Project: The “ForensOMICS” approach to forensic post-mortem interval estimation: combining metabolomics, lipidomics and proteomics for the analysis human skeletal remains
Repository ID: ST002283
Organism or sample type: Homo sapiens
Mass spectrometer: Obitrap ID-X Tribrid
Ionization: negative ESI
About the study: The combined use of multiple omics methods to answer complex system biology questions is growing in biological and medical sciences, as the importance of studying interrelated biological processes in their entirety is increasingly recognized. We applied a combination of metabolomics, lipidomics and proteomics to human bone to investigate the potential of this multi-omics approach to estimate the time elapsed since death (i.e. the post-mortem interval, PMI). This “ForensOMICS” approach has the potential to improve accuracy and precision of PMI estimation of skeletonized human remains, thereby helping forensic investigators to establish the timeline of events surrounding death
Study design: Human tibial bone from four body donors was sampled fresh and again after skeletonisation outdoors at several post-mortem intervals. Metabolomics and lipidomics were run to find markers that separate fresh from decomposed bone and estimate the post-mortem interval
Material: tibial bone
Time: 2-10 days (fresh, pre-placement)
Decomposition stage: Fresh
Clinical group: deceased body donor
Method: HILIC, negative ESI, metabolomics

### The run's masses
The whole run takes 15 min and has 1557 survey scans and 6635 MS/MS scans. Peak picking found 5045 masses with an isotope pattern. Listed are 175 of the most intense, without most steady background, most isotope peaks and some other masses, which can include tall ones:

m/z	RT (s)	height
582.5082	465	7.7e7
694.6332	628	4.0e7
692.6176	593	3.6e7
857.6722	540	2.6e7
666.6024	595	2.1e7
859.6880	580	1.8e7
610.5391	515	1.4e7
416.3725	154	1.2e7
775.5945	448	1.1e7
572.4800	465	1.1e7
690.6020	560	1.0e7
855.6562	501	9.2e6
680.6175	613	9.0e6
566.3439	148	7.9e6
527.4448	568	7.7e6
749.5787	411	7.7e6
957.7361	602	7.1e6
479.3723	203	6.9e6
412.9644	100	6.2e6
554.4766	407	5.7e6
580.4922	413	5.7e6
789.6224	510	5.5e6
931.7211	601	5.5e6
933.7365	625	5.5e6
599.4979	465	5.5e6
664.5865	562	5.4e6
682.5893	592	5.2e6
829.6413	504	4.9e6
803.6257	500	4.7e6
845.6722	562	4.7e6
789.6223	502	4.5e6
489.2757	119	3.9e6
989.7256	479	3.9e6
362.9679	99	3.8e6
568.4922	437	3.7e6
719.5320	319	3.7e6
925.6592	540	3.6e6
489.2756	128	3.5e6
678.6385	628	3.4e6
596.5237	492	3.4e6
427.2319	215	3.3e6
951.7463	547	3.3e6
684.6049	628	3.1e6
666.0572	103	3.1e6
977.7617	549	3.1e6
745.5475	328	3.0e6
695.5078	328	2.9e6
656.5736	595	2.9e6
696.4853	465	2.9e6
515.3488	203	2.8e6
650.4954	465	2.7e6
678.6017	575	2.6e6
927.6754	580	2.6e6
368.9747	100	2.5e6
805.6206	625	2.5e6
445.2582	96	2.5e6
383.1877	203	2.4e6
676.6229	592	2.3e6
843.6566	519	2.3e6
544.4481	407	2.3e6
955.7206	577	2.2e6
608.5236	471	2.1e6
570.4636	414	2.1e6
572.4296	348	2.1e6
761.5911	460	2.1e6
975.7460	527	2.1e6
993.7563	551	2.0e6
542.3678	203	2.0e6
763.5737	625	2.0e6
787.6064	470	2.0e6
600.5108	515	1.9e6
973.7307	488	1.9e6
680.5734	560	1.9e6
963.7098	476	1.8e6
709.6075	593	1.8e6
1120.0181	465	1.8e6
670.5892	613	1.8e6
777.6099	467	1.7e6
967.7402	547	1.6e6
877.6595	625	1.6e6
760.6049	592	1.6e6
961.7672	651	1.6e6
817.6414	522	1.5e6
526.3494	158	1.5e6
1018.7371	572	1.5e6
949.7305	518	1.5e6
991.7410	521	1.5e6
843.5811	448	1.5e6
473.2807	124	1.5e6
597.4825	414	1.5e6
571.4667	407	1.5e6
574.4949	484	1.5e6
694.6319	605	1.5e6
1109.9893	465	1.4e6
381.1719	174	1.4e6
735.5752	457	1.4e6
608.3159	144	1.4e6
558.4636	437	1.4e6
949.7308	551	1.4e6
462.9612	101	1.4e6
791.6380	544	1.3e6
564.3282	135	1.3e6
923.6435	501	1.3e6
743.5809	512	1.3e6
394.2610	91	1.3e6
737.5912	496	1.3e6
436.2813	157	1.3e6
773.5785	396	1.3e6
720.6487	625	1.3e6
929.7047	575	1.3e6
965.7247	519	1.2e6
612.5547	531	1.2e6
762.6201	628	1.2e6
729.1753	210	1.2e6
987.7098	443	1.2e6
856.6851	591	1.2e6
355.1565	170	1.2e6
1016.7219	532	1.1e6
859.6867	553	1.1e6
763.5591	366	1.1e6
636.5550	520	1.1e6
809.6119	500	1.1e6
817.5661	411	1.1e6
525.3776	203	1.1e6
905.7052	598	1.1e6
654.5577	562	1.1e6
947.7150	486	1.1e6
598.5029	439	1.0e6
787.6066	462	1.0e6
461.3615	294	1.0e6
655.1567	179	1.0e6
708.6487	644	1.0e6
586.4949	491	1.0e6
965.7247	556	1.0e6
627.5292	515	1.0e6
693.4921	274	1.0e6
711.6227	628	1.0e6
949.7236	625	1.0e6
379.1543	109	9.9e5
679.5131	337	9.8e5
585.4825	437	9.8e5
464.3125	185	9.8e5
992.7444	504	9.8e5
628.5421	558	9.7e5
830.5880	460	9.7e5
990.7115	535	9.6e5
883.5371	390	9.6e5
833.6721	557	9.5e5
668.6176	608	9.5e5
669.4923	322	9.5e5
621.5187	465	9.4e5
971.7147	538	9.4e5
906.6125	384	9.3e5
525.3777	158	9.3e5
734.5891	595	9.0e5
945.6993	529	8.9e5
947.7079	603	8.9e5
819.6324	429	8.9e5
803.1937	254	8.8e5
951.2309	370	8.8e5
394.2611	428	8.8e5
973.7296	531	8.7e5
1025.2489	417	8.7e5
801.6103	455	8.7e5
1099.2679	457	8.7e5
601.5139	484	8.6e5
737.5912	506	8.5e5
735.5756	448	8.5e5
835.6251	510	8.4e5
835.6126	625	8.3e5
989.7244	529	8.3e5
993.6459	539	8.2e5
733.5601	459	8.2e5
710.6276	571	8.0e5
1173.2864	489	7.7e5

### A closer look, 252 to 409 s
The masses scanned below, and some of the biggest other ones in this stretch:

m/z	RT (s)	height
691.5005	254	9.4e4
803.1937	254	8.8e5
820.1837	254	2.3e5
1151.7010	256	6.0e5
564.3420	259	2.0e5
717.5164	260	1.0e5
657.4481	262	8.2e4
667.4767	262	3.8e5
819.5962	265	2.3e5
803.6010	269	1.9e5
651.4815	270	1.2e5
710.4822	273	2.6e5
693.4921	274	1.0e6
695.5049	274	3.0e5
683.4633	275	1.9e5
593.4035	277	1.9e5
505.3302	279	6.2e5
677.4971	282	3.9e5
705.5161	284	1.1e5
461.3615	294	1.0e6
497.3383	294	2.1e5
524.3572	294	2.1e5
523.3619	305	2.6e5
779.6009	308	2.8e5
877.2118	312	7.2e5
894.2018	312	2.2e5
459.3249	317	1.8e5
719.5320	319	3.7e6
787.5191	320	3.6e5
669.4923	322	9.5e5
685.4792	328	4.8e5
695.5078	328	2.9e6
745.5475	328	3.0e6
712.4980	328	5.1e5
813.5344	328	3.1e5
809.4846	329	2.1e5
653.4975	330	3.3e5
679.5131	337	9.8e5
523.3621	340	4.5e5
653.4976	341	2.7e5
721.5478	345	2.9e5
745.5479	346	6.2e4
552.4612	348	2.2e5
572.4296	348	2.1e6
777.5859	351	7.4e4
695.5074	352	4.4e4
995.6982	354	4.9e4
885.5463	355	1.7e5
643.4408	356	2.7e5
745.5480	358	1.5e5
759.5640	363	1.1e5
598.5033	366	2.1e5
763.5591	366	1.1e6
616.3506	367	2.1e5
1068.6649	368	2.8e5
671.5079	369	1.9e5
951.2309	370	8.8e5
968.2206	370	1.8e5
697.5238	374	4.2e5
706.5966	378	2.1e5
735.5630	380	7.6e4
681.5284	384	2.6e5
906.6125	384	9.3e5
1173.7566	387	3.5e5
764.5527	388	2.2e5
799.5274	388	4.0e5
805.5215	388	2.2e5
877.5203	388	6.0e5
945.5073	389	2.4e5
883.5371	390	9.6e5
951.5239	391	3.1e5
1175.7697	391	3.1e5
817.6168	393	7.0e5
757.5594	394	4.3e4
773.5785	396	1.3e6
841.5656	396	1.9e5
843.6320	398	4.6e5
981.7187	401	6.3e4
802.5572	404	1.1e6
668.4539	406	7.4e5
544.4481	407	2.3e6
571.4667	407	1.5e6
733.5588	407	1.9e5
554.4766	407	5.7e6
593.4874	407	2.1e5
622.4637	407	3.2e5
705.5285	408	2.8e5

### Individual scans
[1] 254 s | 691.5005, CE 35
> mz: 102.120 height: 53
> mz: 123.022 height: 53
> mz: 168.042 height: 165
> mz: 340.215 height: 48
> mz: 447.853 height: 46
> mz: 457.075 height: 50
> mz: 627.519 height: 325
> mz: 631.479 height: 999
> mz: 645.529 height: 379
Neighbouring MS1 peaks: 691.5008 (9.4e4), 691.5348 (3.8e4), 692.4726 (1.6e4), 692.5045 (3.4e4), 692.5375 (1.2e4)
Fragments are those of a sphingomyelin. Mass fits SM 30:1;O2, C35H71N2O6P, as [M+HCOO]-.
Peak assignments:
m/z 168.042 C4H11NO4P-
m/z 631.479 C34H68N2O6P-

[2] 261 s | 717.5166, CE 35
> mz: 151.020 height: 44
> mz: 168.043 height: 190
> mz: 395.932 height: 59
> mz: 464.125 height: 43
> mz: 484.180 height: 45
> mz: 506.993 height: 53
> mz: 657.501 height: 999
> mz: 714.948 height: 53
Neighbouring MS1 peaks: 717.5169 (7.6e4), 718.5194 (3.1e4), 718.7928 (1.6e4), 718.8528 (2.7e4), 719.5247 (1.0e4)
sphingomyelin; SM 32:2;O2; C37H73N2O6P; [M+HCOO]-.

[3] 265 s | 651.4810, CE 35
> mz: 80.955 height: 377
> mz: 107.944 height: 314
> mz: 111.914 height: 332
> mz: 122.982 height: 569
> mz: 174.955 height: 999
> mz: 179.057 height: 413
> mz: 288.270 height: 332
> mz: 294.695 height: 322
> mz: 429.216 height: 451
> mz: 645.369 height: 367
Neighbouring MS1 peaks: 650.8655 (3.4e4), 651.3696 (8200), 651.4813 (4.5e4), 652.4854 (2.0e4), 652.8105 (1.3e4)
Tentative composition C38H67O8-. This ion alone may not settle the call. Much of the strong signal is not assigned to this ion.

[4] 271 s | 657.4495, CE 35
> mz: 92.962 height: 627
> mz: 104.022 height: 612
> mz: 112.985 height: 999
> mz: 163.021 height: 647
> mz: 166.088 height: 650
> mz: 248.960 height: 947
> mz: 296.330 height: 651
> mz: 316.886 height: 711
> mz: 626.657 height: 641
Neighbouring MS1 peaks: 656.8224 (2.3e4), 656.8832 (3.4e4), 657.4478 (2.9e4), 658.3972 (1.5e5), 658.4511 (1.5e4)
Tentative composition C37H66ClO7-. This ion alone may not settle the call. Much of the strong signal is not assigned to this ion. The spectrum may be mixed.

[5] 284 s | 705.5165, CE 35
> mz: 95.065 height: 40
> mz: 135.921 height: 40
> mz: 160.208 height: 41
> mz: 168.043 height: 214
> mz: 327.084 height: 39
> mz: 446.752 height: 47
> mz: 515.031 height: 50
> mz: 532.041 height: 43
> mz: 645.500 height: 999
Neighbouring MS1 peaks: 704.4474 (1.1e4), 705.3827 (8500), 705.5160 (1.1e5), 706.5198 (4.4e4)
Level 3: SM 31:1;O2 | C36H73N2O6P | [M+HCOO]-.

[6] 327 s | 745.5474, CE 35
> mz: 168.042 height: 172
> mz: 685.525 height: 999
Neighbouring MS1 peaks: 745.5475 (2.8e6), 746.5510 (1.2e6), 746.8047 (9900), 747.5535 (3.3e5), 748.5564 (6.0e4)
[M+HCOO]- of SM 34:2;O2, C39H77N2O6P. Estimated probability 0.95.
Peak assignments:
m/z 168.042 C4H11NO4P-
m/z 685.525 C38H74N2O6P-

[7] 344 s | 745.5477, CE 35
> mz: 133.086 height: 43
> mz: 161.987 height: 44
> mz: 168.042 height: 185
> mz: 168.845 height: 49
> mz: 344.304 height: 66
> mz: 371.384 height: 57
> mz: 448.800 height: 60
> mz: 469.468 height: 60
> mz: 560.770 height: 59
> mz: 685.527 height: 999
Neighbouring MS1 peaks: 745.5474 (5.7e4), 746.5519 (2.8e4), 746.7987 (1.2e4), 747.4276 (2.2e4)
sphingomyelin; SM 34:2;O2; C39H77N2O6P; [M+HCOO]-.
Peak assignments:
m/z 168.042 C4H11NO4P-
m/z 685.527 C38H74N2O6P-

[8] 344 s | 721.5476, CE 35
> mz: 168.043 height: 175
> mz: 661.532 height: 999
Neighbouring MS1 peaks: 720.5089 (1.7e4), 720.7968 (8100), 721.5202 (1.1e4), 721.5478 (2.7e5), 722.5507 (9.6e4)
sphingomyelin; SM 32:0;O2; C37H77N2O6P; [M+HCOO]-.

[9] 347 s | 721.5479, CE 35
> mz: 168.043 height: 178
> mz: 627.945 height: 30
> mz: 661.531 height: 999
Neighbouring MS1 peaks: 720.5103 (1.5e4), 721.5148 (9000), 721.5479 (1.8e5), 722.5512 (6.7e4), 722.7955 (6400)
sphingomyelin; SM 32:0;O2; C37H77N2O6P; [M+HCOO]-.

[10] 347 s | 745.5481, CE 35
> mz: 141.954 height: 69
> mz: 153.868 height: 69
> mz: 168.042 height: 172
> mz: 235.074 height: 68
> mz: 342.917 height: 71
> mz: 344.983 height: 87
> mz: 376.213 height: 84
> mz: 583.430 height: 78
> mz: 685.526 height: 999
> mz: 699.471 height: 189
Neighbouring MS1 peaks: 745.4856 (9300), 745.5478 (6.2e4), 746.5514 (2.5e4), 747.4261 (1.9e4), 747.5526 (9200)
SM 34:2;O2, C39H77N2O6P, [M+HCOO]-; sphingomyelin by its class-specific fragments.
Peak assignments:
m/z 168.042 C4H11NO4P-
m/z 376.213 C21H30NO5-
m/z 685.526 C38H74N2O6P-

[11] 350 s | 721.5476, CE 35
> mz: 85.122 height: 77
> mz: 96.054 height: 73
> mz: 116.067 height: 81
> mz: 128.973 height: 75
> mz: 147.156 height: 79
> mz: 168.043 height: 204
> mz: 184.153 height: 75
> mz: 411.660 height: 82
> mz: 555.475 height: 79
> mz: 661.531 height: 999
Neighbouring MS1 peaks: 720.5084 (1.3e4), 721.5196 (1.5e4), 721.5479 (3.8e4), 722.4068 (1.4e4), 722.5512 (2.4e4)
Fragments are those of a sphingomyelin. Mass fits SM 32:0;O2, C37H77N2O6P, as [M+HCOO]-. Only the total of carbons and double bonds is known.
Peak assignments:
m/z 128.973 C4H2O3P-

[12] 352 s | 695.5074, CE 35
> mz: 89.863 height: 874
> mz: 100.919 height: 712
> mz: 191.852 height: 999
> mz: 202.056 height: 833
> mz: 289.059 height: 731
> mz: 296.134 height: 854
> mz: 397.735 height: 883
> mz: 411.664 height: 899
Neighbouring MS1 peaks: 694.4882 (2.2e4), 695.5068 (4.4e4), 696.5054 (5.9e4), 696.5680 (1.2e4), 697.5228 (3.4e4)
Reads as inorganic or metal-containing ion. Estimated probability 0.65.

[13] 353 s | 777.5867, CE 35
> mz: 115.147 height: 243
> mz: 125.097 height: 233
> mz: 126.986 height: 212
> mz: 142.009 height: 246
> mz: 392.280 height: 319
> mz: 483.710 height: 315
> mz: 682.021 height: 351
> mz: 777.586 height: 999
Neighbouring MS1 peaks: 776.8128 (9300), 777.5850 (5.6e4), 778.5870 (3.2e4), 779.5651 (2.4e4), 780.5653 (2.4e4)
Composition C46H81O9-; not identified further. This scan alone may not settle the call.

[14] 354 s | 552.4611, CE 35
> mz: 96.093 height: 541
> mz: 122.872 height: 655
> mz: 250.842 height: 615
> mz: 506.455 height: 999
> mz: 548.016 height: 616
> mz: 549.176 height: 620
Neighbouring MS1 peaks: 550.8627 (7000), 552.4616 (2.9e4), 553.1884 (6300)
Tentative composition C33H62NO5-. Much of the strong signal is not assigned to this ion.

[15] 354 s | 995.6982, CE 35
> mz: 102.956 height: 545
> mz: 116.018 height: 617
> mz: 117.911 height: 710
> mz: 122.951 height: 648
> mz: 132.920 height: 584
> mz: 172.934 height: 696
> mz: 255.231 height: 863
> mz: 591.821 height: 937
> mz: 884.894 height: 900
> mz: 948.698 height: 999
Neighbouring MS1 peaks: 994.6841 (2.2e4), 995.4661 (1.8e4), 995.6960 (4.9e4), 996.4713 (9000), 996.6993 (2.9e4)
Tentative composition C56H100O12P-. This scan alone may not settle the call. Much of the strong signal is not assigned to this ion.

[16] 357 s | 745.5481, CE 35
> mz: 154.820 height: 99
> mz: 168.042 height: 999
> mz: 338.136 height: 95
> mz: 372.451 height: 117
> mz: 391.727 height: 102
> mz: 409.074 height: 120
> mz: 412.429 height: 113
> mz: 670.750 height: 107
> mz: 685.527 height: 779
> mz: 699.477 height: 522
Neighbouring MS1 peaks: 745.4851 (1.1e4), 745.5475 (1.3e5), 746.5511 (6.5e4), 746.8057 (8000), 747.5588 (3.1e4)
sphingomyelin; SM 34:2;O2; C39H77N2O6P; [M+HCOO]-.
Peak assignments:
m/z 168.042 C4H11NO4P-
m/z 685.527 C38H74N2O6P-

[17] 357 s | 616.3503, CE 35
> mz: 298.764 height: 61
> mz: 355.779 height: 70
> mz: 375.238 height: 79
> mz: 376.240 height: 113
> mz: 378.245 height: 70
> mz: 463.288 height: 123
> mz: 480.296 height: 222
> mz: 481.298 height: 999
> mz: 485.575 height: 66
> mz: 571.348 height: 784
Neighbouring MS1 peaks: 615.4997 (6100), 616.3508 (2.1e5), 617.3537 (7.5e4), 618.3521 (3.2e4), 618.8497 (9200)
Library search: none. Formula candidates: C34H50NO9- 0.20.

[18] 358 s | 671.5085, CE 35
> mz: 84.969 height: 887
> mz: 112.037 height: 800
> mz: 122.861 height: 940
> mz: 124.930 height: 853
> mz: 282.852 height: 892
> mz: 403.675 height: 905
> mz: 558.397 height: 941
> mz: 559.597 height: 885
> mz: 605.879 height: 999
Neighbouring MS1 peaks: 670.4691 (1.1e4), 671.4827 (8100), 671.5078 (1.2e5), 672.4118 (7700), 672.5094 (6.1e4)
Reads as inorganic or metal-containing ion. Estimated probability 0.65.

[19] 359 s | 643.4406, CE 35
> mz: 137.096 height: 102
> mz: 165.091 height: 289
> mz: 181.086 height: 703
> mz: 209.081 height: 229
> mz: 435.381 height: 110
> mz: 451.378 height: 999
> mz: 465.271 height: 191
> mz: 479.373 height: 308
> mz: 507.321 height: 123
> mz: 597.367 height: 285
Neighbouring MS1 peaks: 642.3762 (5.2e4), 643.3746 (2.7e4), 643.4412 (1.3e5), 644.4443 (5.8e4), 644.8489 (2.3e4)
Tentative composition C35H63O10-. Estimated probability 0.61.
Peak assignments:
m/z 137.096 C9H13O-
m/z 165.091 C10H13O2-
m/z 181.086 C10H13O3-
m/z 209.081 C11H13O4-
m/z 435.381 C28H51O3-
m/z 451.378 C28H51O4-
m/z 465.271 C22H41O10-
m/z 479.373 C29H51O5-

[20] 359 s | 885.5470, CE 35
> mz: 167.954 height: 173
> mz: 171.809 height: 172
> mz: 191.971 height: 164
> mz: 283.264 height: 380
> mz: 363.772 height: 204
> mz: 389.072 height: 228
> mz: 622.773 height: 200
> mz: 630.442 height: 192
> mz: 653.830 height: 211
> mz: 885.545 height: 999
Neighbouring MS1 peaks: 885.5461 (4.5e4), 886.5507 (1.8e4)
Tentative composition C47H82O13P-.

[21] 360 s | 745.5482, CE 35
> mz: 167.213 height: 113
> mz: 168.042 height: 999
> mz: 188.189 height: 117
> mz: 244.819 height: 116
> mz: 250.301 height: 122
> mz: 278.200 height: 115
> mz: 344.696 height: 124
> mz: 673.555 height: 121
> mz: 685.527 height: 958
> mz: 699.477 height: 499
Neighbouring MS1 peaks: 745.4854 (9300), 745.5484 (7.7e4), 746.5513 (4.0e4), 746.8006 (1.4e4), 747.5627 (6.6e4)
Level 3: SM 34:2;O2 | C39H77N2O6P | [M+HCOO]-.
Peak assignments:
m/z 168.042 C4H11NO4P-
m/z 685.527 C38H74N2O6P-

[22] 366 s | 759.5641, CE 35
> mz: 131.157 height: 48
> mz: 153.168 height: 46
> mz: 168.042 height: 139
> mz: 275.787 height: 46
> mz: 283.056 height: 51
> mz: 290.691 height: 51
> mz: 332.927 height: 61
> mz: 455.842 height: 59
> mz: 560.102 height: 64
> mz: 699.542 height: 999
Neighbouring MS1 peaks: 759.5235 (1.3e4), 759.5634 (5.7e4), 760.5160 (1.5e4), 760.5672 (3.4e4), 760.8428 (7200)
Level 3: SM 35:2;O2 | C40H79N2O6P | [M+HCOO]-.
Peak assignments:
m/z 168.042 C4H11NO4P-
m/z 699.542 C39H76N2O6P-

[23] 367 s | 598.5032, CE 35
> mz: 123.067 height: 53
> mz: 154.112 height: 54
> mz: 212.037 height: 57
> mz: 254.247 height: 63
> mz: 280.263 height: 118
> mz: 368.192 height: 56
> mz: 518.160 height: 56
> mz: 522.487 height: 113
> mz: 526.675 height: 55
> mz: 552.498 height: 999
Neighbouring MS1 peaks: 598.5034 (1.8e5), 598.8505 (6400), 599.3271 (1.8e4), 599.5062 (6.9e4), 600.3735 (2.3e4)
Composition C35H68NO6-; not identified further. Estimated probability 1.00.
Peak assignments:
m/z 254.247 C16H32NO-
m/z 280.263 C18H34NO-
m/z 522.487 C33H64NO3-
m/z 552.498 C34H66NO4-

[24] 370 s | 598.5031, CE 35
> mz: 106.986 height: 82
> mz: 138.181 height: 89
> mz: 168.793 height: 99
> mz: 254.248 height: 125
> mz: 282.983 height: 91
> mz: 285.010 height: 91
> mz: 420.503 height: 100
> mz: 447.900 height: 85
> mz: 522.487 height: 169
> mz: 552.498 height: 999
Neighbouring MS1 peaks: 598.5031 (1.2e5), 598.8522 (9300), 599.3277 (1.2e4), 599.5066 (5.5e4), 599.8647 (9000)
Composition C35H68NO6-; not identified further. Estimated probability 1.00.
Peak assignments:
m/z 254.248 C16H32NO-
m/z 522.487 C33H64NO3-
m/z 552.498 C34H66NO4-

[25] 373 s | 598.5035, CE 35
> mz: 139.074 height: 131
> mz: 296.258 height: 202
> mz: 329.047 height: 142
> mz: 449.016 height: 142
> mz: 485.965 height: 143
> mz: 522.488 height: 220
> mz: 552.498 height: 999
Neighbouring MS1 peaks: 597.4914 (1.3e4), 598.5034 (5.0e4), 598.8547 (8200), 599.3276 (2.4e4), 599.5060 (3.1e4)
Composition C35H68NO6-; not identified further. Estimated probability 1.00.
Peak assignments:
m/z 139.074 C8H11O2-
m/z 296.258 C18H34NO2-
m/z 522.488 C33H64NO3-
m/z 552.498 C34H66NO4-

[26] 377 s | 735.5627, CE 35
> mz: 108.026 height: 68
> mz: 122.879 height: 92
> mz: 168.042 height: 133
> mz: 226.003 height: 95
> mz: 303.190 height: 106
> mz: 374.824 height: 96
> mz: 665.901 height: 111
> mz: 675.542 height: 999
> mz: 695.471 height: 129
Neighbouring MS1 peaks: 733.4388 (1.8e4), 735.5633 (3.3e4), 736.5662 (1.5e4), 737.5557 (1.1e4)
Lipid: SM 33:0;O2 (C38H79N2O6P, [M+HCOO]-).
Peak assignments:
m/z 168.042 C4H11NO4P-
m/z 303.190 C14H27N2O5-
m/z 675.542 C37H76N2O6P-

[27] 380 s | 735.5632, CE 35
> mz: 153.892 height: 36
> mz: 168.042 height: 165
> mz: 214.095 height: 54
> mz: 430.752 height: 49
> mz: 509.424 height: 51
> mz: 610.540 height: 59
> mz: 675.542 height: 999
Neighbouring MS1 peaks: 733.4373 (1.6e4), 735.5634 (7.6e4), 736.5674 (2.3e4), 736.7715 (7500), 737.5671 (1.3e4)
sphingomyelin; SM 33:0;O2; C38H79N2O6P; [M+HCOO]-.
Peak assignments:
m/z 168.042 C4H11NO4P-
m/z 610.540 C37H72NO5-
m/z 675.542 C37H76N2O6P-

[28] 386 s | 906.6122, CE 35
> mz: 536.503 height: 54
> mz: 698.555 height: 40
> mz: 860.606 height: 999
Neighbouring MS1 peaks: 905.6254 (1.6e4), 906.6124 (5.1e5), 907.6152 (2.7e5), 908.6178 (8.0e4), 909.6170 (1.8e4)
Composition C47H88NO15-; not identified further. Estimated probability 0.99.
Peak assignments:
m/z 536.503 C34H66NO3-
m/z 698.555 C40H76NO8-
m/z 860.606 C46H86NO13-

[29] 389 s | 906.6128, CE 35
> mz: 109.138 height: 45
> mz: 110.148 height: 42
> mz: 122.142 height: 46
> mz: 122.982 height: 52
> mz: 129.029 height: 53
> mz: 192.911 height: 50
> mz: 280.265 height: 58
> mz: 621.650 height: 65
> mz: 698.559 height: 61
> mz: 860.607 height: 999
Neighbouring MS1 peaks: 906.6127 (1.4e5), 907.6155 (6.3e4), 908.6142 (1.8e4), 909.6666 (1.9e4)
Composition C47H88NO15-; not identified further. Estimated probability 0.99.
Peak assignments:
m/z 280.265 C18H34NO-
m/z 621.650 C42H85O2-
m/z 698.559 C40H76NO8-
m/z 860.607 C46H86NO13-

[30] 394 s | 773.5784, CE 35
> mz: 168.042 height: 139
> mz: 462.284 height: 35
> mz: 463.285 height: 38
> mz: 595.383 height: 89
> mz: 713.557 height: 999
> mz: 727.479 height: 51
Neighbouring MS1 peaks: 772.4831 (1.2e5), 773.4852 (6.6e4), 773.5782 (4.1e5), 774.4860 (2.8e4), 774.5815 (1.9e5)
[M+HCOO]- of SM 36:2;O2, C41H81N2O6P (rule-based lipid annotation).
Peak assignments:
m/z 168.042 C4H11NO4P-
m/z 713.557 C40H78N2O6P-

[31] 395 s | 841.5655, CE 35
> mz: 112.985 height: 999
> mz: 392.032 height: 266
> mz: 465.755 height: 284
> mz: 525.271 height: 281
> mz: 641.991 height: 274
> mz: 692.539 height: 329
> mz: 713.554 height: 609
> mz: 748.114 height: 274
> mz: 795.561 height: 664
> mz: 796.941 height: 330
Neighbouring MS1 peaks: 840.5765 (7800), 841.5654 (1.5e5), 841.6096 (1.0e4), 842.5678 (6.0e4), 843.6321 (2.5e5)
Comes out with scan 30, and together they fit one molecule, C41H81N2O6P, as [M+HCOO]- there and [M+HCOO+HCOONa]- here. The ion is then C43H83N2NaO10P-.
Peak assignments:
m/z 112.985 C2H2NaO4-
m/z 795.561 C42H81N2NaO8P-

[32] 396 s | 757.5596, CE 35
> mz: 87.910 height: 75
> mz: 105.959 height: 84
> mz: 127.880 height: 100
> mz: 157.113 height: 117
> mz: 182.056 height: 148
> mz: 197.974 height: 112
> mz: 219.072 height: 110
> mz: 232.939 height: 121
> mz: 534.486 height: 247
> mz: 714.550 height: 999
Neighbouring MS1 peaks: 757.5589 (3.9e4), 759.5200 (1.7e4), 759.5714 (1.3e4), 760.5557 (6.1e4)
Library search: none. Formula: undetermined. Neutral losses: HNCO to 714.550.

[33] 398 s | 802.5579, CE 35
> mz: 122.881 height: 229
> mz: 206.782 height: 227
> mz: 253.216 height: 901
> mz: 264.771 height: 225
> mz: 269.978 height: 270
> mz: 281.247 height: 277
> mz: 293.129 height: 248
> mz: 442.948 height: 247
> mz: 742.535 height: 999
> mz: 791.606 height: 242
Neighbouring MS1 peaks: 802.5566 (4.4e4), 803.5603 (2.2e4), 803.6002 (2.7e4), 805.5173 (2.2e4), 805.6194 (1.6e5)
[M+HCOO]- of PC 16:1_18:1, C42H80NO8P (rule-based lipid annotation).
Peak assignments:
m/z 253.216 C16H29O2-
m/z 281.247 C18H33O2-
m/z 293.129 C16H22O3P-
m/z 742.535 C41H77NO8P-

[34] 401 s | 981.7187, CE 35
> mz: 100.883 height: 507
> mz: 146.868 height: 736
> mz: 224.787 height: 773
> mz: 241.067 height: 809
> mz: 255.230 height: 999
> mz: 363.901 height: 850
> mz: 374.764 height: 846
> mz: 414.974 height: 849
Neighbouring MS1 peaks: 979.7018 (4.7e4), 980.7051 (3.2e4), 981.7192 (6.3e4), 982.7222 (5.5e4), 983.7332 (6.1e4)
Tentative composition C63H97O8-.

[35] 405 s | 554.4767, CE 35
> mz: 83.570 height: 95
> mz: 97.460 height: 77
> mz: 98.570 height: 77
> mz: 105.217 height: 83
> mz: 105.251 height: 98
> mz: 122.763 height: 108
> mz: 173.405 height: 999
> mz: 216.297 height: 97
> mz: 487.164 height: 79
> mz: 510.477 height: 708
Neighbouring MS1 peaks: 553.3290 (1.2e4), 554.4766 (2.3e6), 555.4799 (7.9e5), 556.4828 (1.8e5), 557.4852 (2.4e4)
Composition C33H64NO5-; not identified further. This scan alone may not settle the call. Much of the strong signal is not assigned to this ion.

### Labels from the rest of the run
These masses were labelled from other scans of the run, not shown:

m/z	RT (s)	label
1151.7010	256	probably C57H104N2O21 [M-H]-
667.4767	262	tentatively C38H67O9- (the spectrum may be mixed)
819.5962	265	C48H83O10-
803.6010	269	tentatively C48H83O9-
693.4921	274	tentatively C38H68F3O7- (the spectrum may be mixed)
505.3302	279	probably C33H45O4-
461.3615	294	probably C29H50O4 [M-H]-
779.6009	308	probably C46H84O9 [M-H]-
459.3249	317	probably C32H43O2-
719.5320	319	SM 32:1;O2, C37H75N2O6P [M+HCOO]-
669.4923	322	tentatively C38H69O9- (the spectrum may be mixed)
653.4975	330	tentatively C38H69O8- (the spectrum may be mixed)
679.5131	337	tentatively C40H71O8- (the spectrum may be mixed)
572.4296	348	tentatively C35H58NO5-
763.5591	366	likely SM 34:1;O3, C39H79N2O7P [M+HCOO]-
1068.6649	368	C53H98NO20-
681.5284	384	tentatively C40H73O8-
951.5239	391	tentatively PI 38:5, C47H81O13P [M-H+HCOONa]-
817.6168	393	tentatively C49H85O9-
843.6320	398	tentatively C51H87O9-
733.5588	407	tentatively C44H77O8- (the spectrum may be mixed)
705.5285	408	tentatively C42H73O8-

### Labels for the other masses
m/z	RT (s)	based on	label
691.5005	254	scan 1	SM 30:1;O2, C35H71N2O6P [M+HCOO]-
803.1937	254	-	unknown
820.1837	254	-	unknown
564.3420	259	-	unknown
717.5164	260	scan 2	SM 32:2;O2, C37H73N2O6P [M+HCOO]-
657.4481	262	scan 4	tentatively C37H66ClO7- (the spectrum may be mixed)
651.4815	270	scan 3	tentatively C38H67O8- (the spectrum may be mixed)
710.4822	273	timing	probably [M+NO3]- of the molecule that gives 693.4921 (tentatively C37H67F3O5)
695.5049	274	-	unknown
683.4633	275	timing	probably [M+Cl]- of the molecule that gives 693.4921 (tentatively C37H67F3O5)
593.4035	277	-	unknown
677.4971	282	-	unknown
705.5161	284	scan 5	SM 31:1;O2, C36H73N2O6P [M+HCOO]-
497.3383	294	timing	probably [M+Cl]- of the molecule that gives 461.3615 (C29H50O4)
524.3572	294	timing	probably [M+NO3]- of the molecule that gives 461.3615 (C29H50O4)
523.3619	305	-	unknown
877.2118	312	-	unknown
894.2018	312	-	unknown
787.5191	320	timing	probably [M+HCOO+HCOONa]- of the molecule that gives 719.5320 (SM 32:1;O2)
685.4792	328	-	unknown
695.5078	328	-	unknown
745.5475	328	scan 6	SM 34:2;O2, C39H77N2O6P [M+HCOO]-
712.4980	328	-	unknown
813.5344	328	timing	probably [M+HCOO+HCOONa]- of the molecule that gives 745.5475 (SM 34:2;O2)
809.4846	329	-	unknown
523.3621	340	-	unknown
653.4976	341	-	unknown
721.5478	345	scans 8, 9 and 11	SM 32:0;O2, C37H77N2O6P [M+HCOO]-
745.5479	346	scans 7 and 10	SM 34:2;O2, C39H77N2O6P [M+HCOO]-
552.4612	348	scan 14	tentatively C33H62NO5- (the spectrum may be mixed)
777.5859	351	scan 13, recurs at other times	probably C46H81O9- (perhaps background, or a peak's tail)
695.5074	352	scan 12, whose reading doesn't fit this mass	unknown
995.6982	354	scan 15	tentatively C56H100O12P- (the spectrum may be mixed)
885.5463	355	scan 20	tentatively C47H82O13P-
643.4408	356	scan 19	tentatively C35H63O10-
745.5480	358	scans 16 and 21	SM 34:2;O2, C39H77N2O6P [M+HCOO]-
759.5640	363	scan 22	SM 35:2;O2, C40H79N2O6P [M+HCOO]-
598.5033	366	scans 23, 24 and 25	C35H68NO6-
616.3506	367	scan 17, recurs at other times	unknown (perhaps background, or a peak's tail)
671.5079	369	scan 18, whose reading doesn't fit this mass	unknown
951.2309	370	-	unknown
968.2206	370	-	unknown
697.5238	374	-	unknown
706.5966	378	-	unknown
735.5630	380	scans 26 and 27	SM 33:0;O2, C38H79N2O6P [M+HCOO]-
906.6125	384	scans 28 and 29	C47H88NO15-
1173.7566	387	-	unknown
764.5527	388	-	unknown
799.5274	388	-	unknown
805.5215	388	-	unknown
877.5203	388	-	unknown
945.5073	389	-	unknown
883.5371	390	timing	probably [M-H]- of the molecule that gives 951.5239 (tentatively PI 38:5)
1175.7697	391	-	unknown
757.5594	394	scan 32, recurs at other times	unknown (perhaps background, or a peak's tail)
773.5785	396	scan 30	SM 36:2;O2, C41H81N2O6P [M+HCOO]-
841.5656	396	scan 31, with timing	probably [M+HCOO+HCOONa]- of the molecule that gives 773.5785 (SM 36:2;O2)
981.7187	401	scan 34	tentatively C63H97O8-
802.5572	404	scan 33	PC 16:1_18:1, C42H80NO8P [M+HCOO]-
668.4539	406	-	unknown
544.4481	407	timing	probably [M+Cl]- of the molecule that gives 554.4766 (C32H63NO3)
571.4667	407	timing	probably [M+NO3]- of the molecule that gives 554.4766 (C32H63NO3)
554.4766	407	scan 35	probably C33H64NO5- (the spectrum may be mixed), which with 544.4481, 571.4667 and 622.4637 fits [M+HCOO]- of C32H63NO3
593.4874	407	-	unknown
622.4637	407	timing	probably [M+HCOO+HCOONa]- of the molecule that gives 554.4766 (C32H63NO3)

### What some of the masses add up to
- At 274 s, 3 masses probably come from one molecule, C37H67F3O5: 693.4921 [M+HCOO]-, 683.4633 [M+Cl]- and 710.4822 [M+NO3]-.
- At 294 s, 3 masses probably come from one molecule, C29H50O4: 461.3615 [M-H]-, 497.3383 [M+Cl]- and 524.3572 [M+NO3]-.
- At 319 s, 2 masses probably come from one molecule, SM 32:1;O2 (C37H75N2O6P): 719.5320 [M+HCOO]- and 787.5191 [M+HCOO+HCOONa]-.
- At 328 s, 2 masses probably come from one molecule, SM 34:2;O2 (C39H77N2O6P): 745.5475 [M+HCOO]- and 813.5344 [M+HCOO+HCOONa]-.
- At 391 s, 2 masses probably come from one molecule, tentatively PI 38:5 (C47H81O13P): 951.5239 [M-H+HCOONa]- and 883.5371 [M-H]-.
- At 396 s, 2 masses probably come from one molecule, SM 36:2;O2 (C41H81N2O6P): 773.5785 [M+HCOO]- and 841.5656 [M+HCOO+HCOONa]-.
- At 407 s, 4 masses probably come from one molecule, C32H63NO3: 554.4766 [M+HCOO]-, 544.4481 [M+Cl]-, 571.4667 [M+NO3]- and 622.4637 [M+HCOO+HCOONa]-.